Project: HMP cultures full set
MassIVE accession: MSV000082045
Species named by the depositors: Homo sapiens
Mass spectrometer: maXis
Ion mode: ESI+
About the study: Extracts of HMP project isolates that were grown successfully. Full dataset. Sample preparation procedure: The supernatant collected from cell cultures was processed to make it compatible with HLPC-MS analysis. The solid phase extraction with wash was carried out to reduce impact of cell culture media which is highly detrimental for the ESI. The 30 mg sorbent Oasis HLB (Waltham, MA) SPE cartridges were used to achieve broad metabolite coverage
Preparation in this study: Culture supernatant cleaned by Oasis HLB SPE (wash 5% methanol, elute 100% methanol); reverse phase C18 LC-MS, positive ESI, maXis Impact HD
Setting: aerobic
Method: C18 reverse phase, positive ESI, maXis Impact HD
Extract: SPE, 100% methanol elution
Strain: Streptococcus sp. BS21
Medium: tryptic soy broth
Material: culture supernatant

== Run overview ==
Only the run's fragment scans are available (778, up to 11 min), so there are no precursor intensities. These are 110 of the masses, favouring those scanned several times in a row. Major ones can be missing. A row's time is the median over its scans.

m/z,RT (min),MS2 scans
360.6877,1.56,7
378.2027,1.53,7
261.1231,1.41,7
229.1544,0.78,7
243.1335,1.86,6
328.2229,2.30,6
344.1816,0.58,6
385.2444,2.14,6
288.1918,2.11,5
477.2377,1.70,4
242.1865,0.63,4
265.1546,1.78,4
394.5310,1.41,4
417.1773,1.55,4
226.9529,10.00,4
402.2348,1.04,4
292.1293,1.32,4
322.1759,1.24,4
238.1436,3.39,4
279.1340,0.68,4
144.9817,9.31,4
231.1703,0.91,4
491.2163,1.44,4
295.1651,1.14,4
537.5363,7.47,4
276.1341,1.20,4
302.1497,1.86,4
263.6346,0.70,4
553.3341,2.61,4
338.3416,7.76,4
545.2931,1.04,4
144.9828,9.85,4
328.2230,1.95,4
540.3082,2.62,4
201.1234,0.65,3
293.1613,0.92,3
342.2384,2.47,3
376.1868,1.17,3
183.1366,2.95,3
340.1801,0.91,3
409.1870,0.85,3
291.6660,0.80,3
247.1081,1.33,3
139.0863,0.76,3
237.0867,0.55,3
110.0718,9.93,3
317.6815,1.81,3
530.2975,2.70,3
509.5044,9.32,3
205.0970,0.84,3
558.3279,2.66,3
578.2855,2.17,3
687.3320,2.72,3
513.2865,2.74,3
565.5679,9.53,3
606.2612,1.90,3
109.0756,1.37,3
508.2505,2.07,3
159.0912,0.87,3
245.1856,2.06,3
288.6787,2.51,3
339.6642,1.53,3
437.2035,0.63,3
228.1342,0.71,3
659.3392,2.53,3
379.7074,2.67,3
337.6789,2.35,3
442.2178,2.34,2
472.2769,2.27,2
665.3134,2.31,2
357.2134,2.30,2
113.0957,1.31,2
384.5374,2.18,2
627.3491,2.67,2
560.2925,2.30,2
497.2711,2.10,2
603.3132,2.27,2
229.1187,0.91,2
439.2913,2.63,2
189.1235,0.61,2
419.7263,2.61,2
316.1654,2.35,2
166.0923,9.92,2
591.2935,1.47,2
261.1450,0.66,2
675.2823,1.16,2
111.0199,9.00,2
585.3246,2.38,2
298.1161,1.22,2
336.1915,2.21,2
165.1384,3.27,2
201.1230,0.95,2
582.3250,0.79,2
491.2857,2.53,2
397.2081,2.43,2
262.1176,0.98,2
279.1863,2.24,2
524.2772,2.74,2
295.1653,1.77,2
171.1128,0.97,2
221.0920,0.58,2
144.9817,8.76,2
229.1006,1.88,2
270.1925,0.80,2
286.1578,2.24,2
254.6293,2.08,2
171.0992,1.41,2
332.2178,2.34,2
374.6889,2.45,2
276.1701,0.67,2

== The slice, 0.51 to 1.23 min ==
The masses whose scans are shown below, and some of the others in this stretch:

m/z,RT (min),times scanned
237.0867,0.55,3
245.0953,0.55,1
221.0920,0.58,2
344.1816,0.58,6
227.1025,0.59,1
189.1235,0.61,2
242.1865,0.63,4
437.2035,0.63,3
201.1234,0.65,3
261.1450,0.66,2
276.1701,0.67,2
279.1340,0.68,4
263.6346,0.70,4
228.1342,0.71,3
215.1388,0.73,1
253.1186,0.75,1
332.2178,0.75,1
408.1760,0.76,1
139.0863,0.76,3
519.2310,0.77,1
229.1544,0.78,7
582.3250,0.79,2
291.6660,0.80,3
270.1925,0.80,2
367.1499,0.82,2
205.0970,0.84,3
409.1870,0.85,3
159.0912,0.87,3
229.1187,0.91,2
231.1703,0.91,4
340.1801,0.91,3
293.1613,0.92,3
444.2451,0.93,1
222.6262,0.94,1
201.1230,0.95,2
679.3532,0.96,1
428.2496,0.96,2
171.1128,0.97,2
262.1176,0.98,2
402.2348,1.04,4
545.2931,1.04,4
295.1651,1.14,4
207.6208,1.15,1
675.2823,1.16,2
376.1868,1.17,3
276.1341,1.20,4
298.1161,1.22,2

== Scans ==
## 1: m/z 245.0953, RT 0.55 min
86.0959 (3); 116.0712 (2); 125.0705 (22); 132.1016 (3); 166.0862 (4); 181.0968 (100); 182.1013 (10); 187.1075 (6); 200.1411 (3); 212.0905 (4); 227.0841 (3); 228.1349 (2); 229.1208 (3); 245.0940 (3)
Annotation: C10H17N2O3S+; most likely C10H16N2O3S as [M+H]+. No structure assigned. Likely class: Carboxylic acids and derivatives.
Chance of each structure for C10H16N2O3S [M+H]+: Cyclo(L-Pro-OMet), C[S+]([O-])CCC1NC(=O)C2CCCN2C1=O: 0.41; other: 0.59
Peaks: 245.0940: C10H17N2O3S+ precursor; 187.1075: C8H15N2O3+ (C2H2S lost); 181.0968: C9H13N2O2+ (CH4OS lost); 125.0705: C6H9N2O+ (C4H8O2S lost)

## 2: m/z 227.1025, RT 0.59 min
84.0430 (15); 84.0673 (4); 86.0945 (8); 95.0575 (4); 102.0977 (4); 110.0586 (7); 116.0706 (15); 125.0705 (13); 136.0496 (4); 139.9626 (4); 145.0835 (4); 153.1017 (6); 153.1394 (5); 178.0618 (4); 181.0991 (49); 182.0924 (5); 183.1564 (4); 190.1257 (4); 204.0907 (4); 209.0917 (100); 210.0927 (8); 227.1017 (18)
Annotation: C10H15N2O4+; most likely C10H14N2O4 as [M+H]+. No structure assigned. Likely class: Carboxylic acids and derivatives.
Chance of each structure for C10H14N2O4 [M+H]+: Cyclo(Pro-Glu), O=C(O)CCC1NC(=O)C2CCCN2C1=O: 0.36; PyroGlu-Pro, O=C1CCC(C(=O)N2CCCC2C(=O)O)N1: 0.03; other: 0.61
Peaks: 227.1017: C10H15N2O4+ precursor; 209.0917: C10H13N2O3+ (H2O lost); 153.1017: C8H13N2O+ (C2H2O3 lost); 125.0705: C6H9N2O+ (C4H6O3 lost); 116.0706: C5H10NO2+ (C5H5NO2 lost); 110.0586: C6H8NO+ (C4H7NO3 lost); 84.0430: C4H6NO+ (C6H9NO3 lost)

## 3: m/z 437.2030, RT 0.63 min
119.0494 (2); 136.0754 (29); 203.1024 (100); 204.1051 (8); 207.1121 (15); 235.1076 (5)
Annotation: C20H29N4O7+; most likely C20H28N4O7 as [M+H]+. No structure assigned.
Chance of each structure for C20H28N4O7 [M+H]+: CC(N)C(=O)NC(Cc1ccc(O)cc1)C(=O)N1CCCC1C(=O)NC(CO)C(=O)O (in silico): 0.21; other: 0.79
Peaks: 235.1076: C12H15N2O3+; 207.1121: C11H15N2O2+; 203.1024: C8H15N2O4+; 136.0754: C8H10NO+

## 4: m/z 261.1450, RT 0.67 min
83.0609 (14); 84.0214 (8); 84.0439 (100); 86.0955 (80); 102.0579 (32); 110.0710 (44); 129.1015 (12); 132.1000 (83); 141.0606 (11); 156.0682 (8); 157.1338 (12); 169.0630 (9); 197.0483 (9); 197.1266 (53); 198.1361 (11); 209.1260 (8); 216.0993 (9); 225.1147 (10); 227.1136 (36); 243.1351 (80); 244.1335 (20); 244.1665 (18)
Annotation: C11H21N2O5+; most likely C11H20N2O5 as [M+H]+. No structure assigned. Likely class: Carboxylic acids and derivatives.
Chance of each structure for C11H20N2O5 [M+H]+: Glu-Leu, CC(C)CC(NC(=O)C(N)CCC(=O)O)C(=O)O: 0.30; glutamylisoleucine, CCC(C)C(NC(=O)C(N)CCC(=O)O)C(=O)O: 0.07; other: 0.63
Peaks: 243.1351: C11H19N2O4+ (H2O lost); 227.1136: C11H17NO4+•; 197.1266: C10H17N2O2+ (CH2O2 + H2O lost); 157.1338: C8H17N2O+ (C3H4O4 lost); 129.1015: C6H13N2O+ (C5H8O4 lost); 86.0955: C5H12N+ (C6H9NO5 lost); 84.0439: C4H6NO+ (C7H15NO4 lost); 83.0609: C4H7N2+ (C7H14O5 lost)

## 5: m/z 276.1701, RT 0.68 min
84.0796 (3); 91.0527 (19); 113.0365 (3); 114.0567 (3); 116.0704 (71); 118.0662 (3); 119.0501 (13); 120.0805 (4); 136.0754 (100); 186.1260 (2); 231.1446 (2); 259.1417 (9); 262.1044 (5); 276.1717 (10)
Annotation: C15H22N3O2+; most likely C15H21N3O2 as [M+H]+. No structure assigned.
Chance of each structure for C15H21N3O2 [M+H]+: 3-(4-aminobutyl)-6-benzylpiperazine-2,5-dione, NCCCCC1NC(=O)C(Cc2ccccc2)NC1=O: 0.22; CC(C)C1(C)N=C(C(N)Cc2ccc(O)cc2)NC1=O: 0.06; other: 0.72
Peaks: 276.1717: C15H22N3O2+ precursor; 259.1417: C15H19N2O2+ (NH3 lost); 136.0754: C8H10NO+ (C7H12N2O lost); 120.0805: C8H10N+ (C7H12N2O2 lost); 116.0704: C5H10NO2+ (C10H12N2 lost); 91.0527: C7H7+ (C8H15N3O2 lost)

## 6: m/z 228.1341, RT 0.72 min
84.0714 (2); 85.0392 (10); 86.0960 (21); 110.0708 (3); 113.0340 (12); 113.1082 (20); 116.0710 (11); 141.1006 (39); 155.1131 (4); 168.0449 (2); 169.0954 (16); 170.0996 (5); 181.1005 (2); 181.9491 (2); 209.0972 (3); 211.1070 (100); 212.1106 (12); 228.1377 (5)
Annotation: C10H18N3O3+; most likely C10H17N3O3 as [M+H]+. No structure assigned.
Chance of each structure for C10H17N3O3 [M+H]+: Cordycedipeptide A, CCC(C)C1NC(=O)C(CC(N)=O)NC1=O: 0.39; CC(C)CC1NC(=O)C(CC(N)=O)NC1=O: 0.20; other: 0.41
Peaks: 211.1070: C10H15N2O3+ (NH3 lost); 169.0954: C8H13N2O2+ (C2H5NO lost); 141.1006: C7H13N2O+ (C3H5NO2 lost); 116.0710: C5H10NO2+ (C5H8N2O lost); 113.1082: C6H13N2+ (C4H5NO3 lost); 113.0340: C4H5N2O2+ (C6H13NO lost); 86.0960: C5H12N+ (C5H6N2O3 lost); 85.0392: C3H5N2O+ (C7H13NO2 lost)

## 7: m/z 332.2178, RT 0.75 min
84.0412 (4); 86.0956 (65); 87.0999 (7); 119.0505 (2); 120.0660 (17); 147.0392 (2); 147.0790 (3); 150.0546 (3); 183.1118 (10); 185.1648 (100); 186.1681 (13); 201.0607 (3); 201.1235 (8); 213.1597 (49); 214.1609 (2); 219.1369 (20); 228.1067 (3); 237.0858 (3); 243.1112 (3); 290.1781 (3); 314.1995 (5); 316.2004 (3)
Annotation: C15H30N3O5+; most likely C15H29N3O5 as [M+H]+. No structure assigned.
Chance of each structure for C15H29N3O5 [M+H]+: Ile-Val-Thr, CCC(C)C(N)C(=O)NC(C(=O)NC(C(=O)O)C(C)O)C(C)C: 0.26; Leu-Val-Thr, CC(C)CC(N)C(=O)NC(C(=O)NC(C(=O)O)C(C)O)C(C)C: 0.21; other: 0.53
Peaks: 219.1369: C14H19O2+; 213.1597: C11H21N2O2+ (C4H9NO3 lost); 201.1235: C9H17N2O3+ (C6H13NO2 lost); 185.1648: C10H21N2O+ (C5H9NO4 lost); 183.1118: C9H15N2O2+ (C6H15NO3 lost); 120.0660: C4H10NO3+; 86.0956: C5H12N+

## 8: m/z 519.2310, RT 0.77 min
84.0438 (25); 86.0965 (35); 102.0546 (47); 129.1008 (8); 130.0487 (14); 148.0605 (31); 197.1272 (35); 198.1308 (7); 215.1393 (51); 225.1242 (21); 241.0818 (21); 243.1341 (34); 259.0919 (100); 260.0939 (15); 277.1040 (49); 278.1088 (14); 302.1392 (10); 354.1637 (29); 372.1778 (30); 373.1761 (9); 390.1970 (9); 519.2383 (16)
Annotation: C21H35N4O11+; most likely C21H34N4O11 as [M+H]+. No structure assigned.
Chance of each structure for C21H34N4O11 [M+H]+: CC(C)CC(NC(=O)C(N)CCC(=O)O)C(=O)NC(CCC(=O)O)C(=O)NC(CCC(=O)O)C(=O)O (in silico): 0.15; other: 0.85
Peaks: 373.1761: C20H25N2O5+; 354.1637: C16H24N3O6+ (C5H11NO5 lost); 277.1040: C10H17N2O7+; 259.0919: C10H15N2O6+; 243.1341: C11H19N2O4+; 241.0818: C10H13N2O5+; 225.1242: C11H17N2O3+; 215.1393: C10H19N2O3+; 197.1272: C10H17N2O2+; 148.0605: C5H10NO4+; 130.0487: C5H8NO3+; 129.1008: C6H13N2O+; 102.0546: C4H8NO2+; 86.0965: C5H12N+; 84.0438: C4H6NO+

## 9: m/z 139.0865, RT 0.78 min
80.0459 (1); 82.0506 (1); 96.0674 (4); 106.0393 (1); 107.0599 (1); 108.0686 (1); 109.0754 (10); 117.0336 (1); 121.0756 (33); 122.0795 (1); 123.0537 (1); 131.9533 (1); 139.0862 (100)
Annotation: C7H11N2O+; most likely C7H10N2O as [M+H]+. No structure assigned.
Chance of each structure for C7H10N2O [M+H]+: 2-(3-methylpyrazin-2-yl)ethanol, Cc1nccnc1CCO: 0.30; 2-(6-methylpyrazin-2-yl)ethanol, Cc1cncc(CCO)n1: 0.21; 2-(5-methylpyrazin-2-yl)ethanol, Cc1cnc(CCO)cn1: 0.05; 3-(2-methyl-1H-imidazol-5-yl)prop-2-en-1-ol, Cc1ncc(C=CCO)[nH]1: 0.03; other: 0.41
Peaks: 139.0862: C7H11N2O+ precursor; 121.0756: C7H9N2+ (H2O lost); 109.0754: C6H9N2+ (CH2O lost)

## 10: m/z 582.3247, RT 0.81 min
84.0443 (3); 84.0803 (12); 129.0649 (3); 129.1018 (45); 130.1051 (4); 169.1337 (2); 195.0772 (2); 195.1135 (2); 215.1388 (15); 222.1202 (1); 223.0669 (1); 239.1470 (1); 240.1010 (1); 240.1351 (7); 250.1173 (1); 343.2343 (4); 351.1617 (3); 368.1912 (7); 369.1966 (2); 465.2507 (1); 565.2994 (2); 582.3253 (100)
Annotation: C26H44N7O8+; most likely C26H43N7O8 as [M+H]+. No structure assigned.
Peaks: 582.3253: C26H44N7O8+ precursor; 368.1912: C16H26N5O5+; 351.1617: C11H23N6O7+; 215.1388: C10H19N2O3+; 195.0772: C9H11N2O3+; 129.1018: C6H13N2O+; 129.0649: C5H9N2O2+; 84.0803: C5H10N+; 84.0443: C4H6NO+

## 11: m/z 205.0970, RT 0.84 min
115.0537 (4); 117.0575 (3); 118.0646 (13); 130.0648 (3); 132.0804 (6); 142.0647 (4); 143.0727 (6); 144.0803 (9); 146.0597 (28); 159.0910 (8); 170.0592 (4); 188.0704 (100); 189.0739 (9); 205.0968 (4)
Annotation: C11H12N2O2, seen as [M+H]+. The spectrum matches Tryptophan, NC(Cc1c[nH]c2ccccc12)C(=O)O (MSI level 2). Could also be O=C(O)CNCc1c[nH]c2ccccc12.
Peaks: 205.0968: C11H13N2O2+ precursor; 188.0704: C11H10NO2+ (NH3 lost); 170.0592: C11H8NO+ (H2O + NH3 lost); 159.0910: C10H11N2+ (CH2O2 lost); 146.0597: C9H8NO+ (C2H5NO lost); 144.0803: C10H10N+ (CH3NO2 lost); 142.0647: C10H8N+ (CH5NO2 lost); 132.0804: C9H10N+ (C2H3NO2 lost); 130.0648: C9H8N+ (C2H5NO2 lost); 118.0646: C8H8N+ (C3H5NO2 lost); 115.0537: C9H7+ (C2H6N2O2 lost)

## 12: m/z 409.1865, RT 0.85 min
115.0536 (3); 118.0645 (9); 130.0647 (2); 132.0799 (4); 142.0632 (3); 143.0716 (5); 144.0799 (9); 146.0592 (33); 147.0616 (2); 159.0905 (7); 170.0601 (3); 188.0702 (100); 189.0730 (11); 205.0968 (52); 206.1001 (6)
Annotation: Appears at about the same time as scan 11, and together they fit one molecule, C11H12N2O2, as [M+H]+ there and [2M+H]+ here. So this ion is probably C22H25N4O4+.
Peaks: 205.0968: C11H13N2O2+; 188.0702: C11H10NO2+; 159.0905: C10H11N2+; 146.0592: C9H8NO+; 144.0799: C10H10N+; 132.0799: C9H10N+; 118.0645: C8H8N+

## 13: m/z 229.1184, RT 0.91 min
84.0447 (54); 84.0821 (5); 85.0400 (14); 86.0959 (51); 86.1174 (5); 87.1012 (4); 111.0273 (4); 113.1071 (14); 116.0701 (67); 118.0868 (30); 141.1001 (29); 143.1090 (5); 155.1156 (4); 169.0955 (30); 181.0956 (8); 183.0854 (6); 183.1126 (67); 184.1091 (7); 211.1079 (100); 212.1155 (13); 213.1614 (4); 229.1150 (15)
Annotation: C10H17N2O4+; most likely C10H16N2O4 as [M+H]+. No structure assigned.
Chance of each structure for C10H16N2O4 [M+H]+: 3-(3,6-dioxo-5-propan-2-ylpiperazin-2-yl)propanoic acid, CC(C)C1NC(=O)C(CCC(=O)O)NC1=O: 0.07; Pyroglutamylvaline, CC(C)C(NC(=O)C1CCC(=O)N1)C(=O)O: 0.05; other: 0.88
Peaks: 229.1150: C10H17N2O4+ precursor; 212.1155: C10H16N2O3+•; 211.1079: C10H15N2O3+ (H2O lost); 183.1126: C9H15N2O2+ (CH2O2 lost); 181.0956: C9H13N2O2+ (CH4O2 lost); 169.0955: C8H13N2O2+ (C2H4O2 lost); 118.0868: C5H12NO2+ (C5H5NO2 lost); 116.0701: C5H10NO2+ (C5H7NO2 lost); 113.1071: C6H13N2+ (C4H4O4 lost); 86.0959: C5H12N+ (C5H5NO4 lost); 85.0400: C3H5N2O+ (C7H12O3 lost); 84.0447: C4H6NO+ (C6H11NO3 lost)

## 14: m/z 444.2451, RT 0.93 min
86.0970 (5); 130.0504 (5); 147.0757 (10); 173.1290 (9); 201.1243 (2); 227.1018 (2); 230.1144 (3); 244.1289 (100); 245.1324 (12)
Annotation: C19H34N5O7+; most likely C19H33N5O7 as [M+H]+. No structure assigned.
Chance of each structure for C19H33N5O7 [M+H]+: CCC(C)C(NC(=O)C(N)CO)C(=O)N1CCCC1C(=O)NC(CCC(N)=O)C(=O)O (in silico): 0.13; CC(C)CC(NC(=O)C(N)CO)C(=O)N1CCCC1C(=O)NC(CCC(N)=O)C(=O)O (in silico): 0.06; other: 0.81
Peaks: 244.1289: C10H18N3O4+; 173.1290: C8H17N2O2+; 147.0757: C5H11N2O3+; 130.0504: C5H8NO3+; 86.0970: C5H12N+

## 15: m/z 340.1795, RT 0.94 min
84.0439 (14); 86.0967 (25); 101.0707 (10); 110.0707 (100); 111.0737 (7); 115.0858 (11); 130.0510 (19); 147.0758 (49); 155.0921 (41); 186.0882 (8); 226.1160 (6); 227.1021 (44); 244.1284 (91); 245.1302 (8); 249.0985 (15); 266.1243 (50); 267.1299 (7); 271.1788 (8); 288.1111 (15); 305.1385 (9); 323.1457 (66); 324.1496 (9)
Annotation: Likely Alogliptin, Cn1c(=O)cc(N2CCCC(N)C2)n(Cc2ccccc2C#N)c1=O or a close isomer (C18H21N5O2, [M+H]+). This scan alone may not settle the call.
Chance of each structure for C18H21N5O2 [M+H]+: Alogliptin, Cn1c(=O)cc(N2CCCC(N)C2)n(Cc2ccccc2C#N)c1=O: 0.42; other: 0.58
Peaks: 305.1385: C18H17N4O+ (H2O + NH3 lost); 249.0985: C14H11N5+•; 155.0921: C6H11N4O+ (C12H11NO lost); 130.0510: C8H6N2+•; 115.0858: C5H11N2O+; 110.0707: C5H8N3+; 101.0707: C4H9N2O+; 86.0967: C5H12N+; 84.0439: C4H6NO+

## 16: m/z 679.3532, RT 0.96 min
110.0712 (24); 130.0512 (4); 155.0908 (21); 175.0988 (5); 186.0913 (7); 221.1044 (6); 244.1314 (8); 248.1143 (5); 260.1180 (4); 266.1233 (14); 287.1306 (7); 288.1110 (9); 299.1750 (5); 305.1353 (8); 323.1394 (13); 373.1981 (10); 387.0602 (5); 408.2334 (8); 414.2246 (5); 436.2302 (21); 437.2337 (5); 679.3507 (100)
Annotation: Comes out with scan 15, and together they fit one molecule, C18H21N5O2, as [M+H]+ there and [2M+H]+ here. From this scan alone: C29H47N10O9+; most likely C29H46N10O9 as [M+H]+. No structure assigned.
Chance of each structure for C29H46N10O9 [M+H]+: CC(C)CC(NC(=O)CNC(=O)C(CCC(N)=O)NC(=O)C(N)Cc1cnc[nH]1)C(=O)N1CCCC1C(=O)NC(CCC(N)=O)C(=O)O: 0.19; CCC(C)C(NC(=O)CNC(=O)C(CCC(N)=O)NC(=O)C(N)Cc1cnc[nH]1)C(=O)N1CCCC1C(=O)NC(CCC(N)=O)C(=O)O (in silico): 0.05; other: 0.76
Peaks: 679.3507: C29H47N10O9+ precursor; 387.0602: C18H13NO9+•; 299.1750: C18H23N2O2+; 248.1143: C11H14N5O2+; 221.1044: C12H15NO3+•; 186.0913: C12H12NO+; 175.0988: C11H13NO+•; 130.0512: C8H6N2+•; 110.0712: C5H8N3+

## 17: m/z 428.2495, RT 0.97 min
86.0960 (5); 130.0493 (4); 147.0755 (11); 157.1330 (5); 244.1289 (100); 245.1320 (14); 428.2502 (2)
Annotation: C19H34N5O6+; most likely C19H33N5O6 as [M+H]+. No structure assigned.
Chance of each structure for C19H33N5O6 [M+H]+: CCC(C)C(NC(=O)C(C)N)C(=O)N1CCCC1C(=O)NC(CCC(N)=O)C(=O)O (in silico): 0.14; CC(C)CC(NC(=O)C(C)N)C(=O)N1CCCC1C(=O)NC(CCC(N)=O)C(=O)O (in silico): 0.09; other: 0.77
Peaks: 428.2502: C19H34N5O6+ precursor; 244.1289: C10H18N3O4+ (C9H16N2O2 lost); 157.1330: C8H17N2O+; 147.0755: C5H11N2O3+; 86.0960: C5H12N+

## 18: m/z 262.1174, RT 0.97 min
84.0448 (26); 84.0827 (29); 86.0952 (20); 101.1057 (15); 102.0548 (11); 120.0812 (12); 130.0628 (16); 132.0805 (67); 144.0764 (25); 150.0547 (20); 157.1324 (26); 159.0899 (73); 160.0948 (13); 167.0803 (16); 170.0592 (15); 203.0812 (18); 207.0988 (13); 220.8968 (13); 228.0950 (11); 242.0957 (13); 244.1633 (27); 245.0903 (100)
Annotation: Trp-gly, NC(Cc1c[nH]c2ccccc12)C(=O)NCC(=O)O or a close isomer (C13H15N3O3, [M+H]+).
Peaks: 245.0903: C13H13N2O3+ (NH3 lost); 207.0988: C10H13N3O2+•; 203.0812: C11H11N2O2+ (C2H5NO lost); 170.0592: C11H8NO+ (C2H8N2O2 lost); 167.0803: C8H11N2O2+ (C5H5NO lost); 150.0547: C8H8NO2+ (C5H8N2O lost); 144.0764: C5H10N3O2+ (C8H6O lost); 132.0805: C9H10N+ (C4H6N2O3 lost); 120.0812: C8H10N+ (C5H6N2O3 lost); 102.0548: C4H8NO2+ (C9H8N2O lost); 86.0952: C5H12N+ (C8H4N2O3 lost); 84.0448: C4H6NO+ (C9H10N2O2 lost)

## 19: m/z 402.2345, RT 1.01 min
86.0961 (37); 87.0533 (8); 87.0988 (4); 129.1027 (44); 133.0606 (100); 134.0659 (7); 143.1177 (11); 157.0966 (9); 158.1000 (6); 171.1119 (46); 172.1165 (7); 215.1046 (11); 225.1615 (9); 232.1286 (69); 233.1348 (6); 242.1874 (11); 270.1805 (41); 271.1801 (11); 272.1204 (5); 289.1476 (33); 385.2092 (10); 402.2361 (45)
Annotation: C17H32N5O6+; most likely C17H31N5O6 as [M+H]+. No structure assigned. Likely class: Polypeptides.
Chance of each structure for C17H31N5O6 [M+H]+: CCC(C)C(N)C(=O)NCC(=O)NC(C(=O)NC(CC(N)=O)C(=O)O)C(C)C (in silico): 0.07; CC(C)CC(N)C(=O)NCC(=O)NC(C(=O)NC(CC(N)=O)C(=O)O)C(C)C (in silico): 0.05; other: 0.88
Peaks: 402.2361: C17H32N5O6+ precursor; 385.2092: C17H29N4O6+ (NH3 lost); 289.1476: C11H21N4O5+ (C6H11NO lost); 271.1801: C15H21N5+•; 270.1805: C13H24N3O3+ (C4H8N2O3 lost); 232.1286: C9H18N3O4+ (C8H14N2O2 lost); 171.1119: C8H15N2O2+; 157.0966: C7H13N2O2+; 143.1177: C7H15N2O+; 133.0606: C4H9N2O3+; 129.1027: C6H13N2O+; 86.0961: C5H12N+

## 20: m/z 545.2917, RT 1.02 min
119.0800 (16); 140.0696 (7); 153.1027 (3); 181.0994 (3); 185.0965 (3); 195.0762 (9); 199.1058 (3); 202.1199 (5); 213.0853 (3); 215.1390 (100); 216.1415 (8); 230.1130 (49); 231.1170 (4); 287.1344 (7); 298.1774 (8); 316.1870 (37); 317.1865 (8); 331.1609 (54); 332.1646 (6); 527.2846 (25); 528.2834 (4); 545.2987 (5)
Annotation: C23H41N6O9+; most likely C23H40N6O9 as [M+H]+. No structure assigned.
Chance of each structure for C23H40N6O9 [M+H]+: CC(C)C(NC(=O)C1CCCN1C(=O)C(NC(=O)C(CCC(N)=O)NC(=O)C(N)C(C)O)C(C)O)C(=O)O (in silico): 0.22; other: 0.78
Peaks: 527.2846: C23H39N6O8+ (H2O lost); 331.1609: C13H23N4O6+; 317.1865: C18H25N2O3+; 316.1870: C14H26N3O5+; 230.1130: C9H16N3O4+; 215.1390: C10H19N2O3+; 195.0762: C9H11N2O3+; 140.0696: C7H10NO2+

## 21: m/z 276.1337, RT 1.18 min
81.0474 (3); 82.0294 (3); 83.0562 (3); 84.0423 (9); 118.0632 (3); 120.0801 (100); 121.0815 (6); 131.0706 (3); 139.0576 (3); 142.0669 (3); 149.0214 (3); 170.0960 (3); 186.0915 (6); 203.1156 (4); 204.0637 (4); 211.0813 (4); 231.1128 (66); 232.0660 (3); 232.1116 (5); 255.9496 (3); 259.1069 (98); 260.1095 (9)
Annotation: Composition C14H18N3O3+; not identified further.
Peaks: 259.1069: C14H15N2O3+ (NH3 lost); 231.1128: C13H15N2O2+ (CH3NO lost); 186.0915: C12H12NO+ (C2H6N2O2 lost); 120.0801: C8H10N+ (C6H8N2O3 lost)

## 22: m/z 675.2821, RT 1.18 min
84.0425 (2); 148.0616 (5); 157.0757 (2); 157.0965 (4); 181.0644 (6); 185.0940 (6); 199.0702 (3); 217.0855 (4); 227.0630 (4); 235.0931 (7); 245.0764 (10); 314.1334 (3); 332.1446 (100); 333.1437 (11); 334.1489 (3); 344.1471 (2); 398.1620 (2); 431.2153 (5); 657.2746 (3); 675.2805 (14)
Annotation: C27H43N6O14+; most likely C27H42N6O14 as [M+H]+. No structure assigned. Likely class: Polypeptides.
Peaks: 675.2805: C27H43N6O14+ precursor; 217.0855: C13H13O3+; 181.0644: C13H9O+; 157.0965: C7H13N2O2+; 148.0616: C6H6N5+

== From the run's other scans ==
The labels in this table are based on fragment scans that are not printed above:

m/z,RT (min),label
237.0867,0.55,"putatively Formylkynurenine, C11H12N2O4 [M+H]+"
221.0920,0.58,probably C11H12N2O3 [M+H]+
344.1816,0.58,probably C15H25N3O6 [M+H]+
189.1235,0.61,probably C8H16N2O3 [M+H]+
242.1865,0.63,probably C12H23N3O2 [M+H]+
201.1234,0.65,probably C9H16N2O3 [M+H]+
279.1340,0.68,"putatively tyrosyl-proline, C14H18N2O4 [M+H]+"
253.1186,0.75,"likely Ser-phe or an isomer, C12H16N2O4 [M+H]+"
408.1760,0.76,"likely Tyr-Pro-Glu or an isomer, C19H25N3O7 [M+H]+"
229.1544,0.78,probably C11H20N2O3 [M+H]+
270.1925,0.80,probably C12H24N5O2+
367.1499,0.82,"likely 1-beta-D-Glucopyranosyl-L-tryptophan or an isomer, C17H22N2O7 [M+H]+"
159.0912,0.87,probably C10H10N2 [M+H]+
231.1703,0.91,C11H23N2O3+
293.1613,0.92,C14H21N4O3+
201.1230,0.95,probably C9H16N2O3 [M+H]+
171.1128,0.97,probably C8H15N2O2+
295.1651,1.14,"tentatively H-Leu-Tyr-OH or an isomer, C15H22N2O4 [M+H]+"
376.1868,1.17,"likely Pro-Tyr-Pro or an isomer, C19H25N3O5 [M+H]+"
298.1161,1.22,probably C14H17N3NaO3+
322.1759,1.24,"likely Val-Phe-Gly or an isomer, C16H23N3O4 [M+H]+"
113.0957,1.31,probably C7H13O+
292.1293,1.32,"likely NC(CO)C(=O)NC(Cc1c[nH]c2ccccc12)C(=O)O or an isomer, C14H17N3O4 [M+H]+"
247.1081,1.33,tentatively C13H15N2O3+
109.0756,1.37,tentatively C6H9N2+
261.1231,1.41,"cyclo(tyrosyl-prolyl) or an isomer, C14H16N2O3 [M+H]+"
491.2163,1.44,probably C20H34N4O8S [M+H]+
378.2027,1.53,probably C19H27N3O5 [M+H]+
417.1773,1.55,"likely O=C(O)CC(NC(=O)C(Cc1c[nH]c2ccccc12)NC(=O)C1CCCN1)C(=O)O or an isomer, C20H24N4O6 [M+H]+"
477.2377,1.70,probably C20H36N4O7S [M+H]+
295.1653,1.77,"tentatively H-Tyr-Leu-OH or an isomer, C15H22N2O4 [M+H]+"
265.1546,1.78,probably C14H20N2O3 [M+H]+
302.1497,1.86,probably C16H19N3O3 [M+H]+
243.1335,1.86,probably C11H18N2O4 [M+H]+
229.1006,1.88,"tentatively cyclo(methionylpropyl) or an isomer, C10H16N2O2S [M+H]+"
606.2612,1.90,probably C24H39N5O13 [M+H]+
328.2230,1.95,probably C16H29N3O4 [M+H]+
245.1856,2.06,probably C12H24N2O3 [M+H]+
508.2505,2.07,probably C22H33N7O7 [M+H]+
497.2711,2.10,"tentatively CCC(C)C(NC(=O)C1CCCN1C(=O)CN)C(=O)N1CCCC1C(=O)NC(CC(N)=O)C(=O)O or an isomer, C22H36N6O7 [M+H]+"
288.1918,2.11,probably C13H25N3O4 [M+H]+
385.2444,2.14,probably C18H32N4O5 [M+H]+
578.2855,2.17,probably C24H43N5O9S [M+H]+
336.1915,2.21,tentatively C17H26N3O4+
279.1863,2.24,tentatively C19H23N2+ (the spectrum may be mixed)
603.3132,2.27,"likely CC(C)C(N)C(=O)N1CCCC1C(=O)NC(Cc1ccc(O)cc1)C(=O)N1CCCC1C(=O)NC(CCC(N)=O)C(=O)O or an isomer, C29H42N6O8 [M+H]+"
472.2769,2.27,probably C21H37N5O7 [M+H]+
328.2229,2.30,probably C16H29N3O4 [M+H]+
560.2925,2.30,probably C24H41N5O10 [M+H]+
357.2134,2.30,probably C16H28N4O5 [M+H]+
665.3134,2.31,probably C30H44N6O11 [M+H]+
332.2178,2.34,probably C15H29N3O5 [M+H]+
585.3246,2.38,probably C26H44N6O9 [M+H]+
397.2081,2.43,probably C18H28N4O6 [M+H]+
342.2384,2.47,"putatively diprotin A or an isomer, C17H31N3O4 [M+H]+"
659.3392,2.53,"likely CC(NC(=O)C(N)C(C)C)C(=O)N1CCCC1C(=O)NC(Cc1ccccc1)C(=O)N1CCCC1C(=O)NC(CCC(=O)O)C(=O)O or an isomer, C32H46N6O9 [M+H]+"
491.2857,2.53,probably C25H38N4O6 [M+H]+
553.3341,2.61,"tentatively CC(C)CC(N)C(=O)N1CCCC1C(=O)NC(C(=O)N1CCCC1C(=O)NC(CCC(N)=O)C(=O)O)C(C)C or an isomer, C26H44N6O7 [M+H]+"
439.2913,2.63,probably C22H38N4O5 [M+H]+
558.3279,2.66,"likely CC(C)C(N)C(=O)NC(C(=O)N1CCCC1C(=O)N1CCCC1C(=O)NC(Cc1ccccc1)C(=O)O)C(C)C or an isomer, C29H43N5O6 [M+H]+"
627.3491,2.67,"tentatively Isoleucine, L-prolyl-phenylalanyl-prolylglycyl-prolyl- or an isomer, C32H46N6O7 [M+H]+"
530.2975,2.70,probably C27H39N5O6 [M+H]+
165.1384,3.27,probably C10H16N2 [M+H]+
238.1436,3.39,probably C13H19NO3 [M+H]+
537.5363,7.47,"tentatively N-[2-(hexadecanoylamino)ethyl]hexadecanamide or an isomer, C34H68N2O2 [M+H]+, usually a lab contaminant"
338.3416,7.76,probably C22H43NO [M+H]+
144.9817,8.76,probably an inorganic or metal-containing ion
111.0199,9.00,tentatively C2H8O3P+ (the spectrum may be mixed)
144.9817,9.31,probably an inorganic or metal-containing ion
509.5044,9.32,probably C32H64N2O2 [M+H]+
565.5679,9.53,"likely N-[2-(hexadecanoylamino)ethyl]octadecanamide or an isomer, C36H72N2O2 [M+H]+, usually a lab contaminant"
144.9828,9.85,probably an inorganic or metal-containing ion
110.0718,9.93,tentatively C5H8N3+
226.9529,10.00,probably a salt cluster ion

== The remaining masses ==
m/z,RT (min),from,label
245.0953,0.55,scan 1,probably C10H16N2O3S [M+H]+
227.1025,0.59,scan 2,probably C10H14N2O4 [M+H]+
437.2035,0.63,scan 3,probably C20H28N4O7 [M+H]+
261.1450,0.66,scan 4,probably C11H20N2O5 [M+H]+
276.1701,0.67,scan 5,probably C15H21N3O2 [M+H]+
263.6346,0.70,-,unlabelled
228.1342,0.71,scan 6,probably C10H17N3O3 [M+H]+
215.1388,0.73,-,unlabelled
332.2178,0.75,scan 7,probably C15H29N3O5 [M+H]+
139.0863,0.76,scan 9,probably C7H10N2O [M+H]+
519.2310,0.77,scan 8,probably C21H34N4O11 [M+H]+
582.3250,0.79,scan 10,probably C26H43N7O8 [M+H]+
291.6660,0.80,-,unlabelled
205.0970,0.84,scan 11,"putatively Tryptophan or an isomer, C11H12N2O2 [M+H]+"
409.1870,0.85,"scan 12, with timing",probably [2M+H]+ of the molecule that gives 205.0970 (putatively Tryptophan or an isomer)
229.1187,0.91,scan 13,probably C10H16N2O4 [M+H]+
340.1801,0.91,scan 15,"likely Alogliptin or an isomer, C18H21N5O2 [M+H]+"
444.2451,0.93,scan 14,probably C19H33N5O7 [M+H]+
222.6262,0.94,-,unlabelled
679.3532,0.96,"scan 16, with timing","probably C29H46N10O9 [M+H]+, though it may just be [2M+H]+ of the molecule that gives 340.1801 (likely Alogliptin or an isomer)"
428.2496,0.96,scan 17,probably C19H33N5O6 [M+H]+
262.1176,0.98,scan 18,"Trp-gly or an isomer, C13H15N3O3 [M+H]+"
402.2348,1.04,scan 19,probably C17H31N5O6 [M+H]+
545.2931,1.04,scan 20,probably C23H40N6O9 [M+H]+
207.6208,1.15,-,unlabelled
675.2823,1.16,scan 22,probably C27H42N6O14 [M+H]+
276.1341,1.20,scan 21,C14H18N3O3+
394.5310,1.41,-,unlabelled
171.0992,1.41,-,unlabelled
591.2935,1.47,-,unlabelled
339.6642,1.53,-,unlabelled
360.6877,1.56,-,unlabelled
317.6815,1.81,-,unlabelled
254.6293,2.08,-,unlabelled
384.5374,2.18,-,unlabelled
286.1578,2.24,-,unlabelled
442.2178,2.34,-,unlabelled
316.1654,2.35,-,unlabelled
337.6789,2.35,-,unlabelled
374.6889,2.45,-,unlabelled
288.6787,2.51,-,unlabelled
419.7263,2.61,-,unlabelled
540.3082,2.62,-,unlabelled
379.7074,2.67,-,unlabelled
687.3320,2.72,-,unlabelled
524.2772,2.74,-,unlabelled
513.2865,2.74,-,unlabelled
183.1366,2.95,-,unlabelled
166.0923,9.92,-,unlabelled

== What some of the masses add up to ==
- At 0.84 min, 2 masses probably come from one molecule, putatively Tryptophan or an isomer (C11H12N2O2): 205.0970 [M+H]+ and 409.1870 [2M+H]+.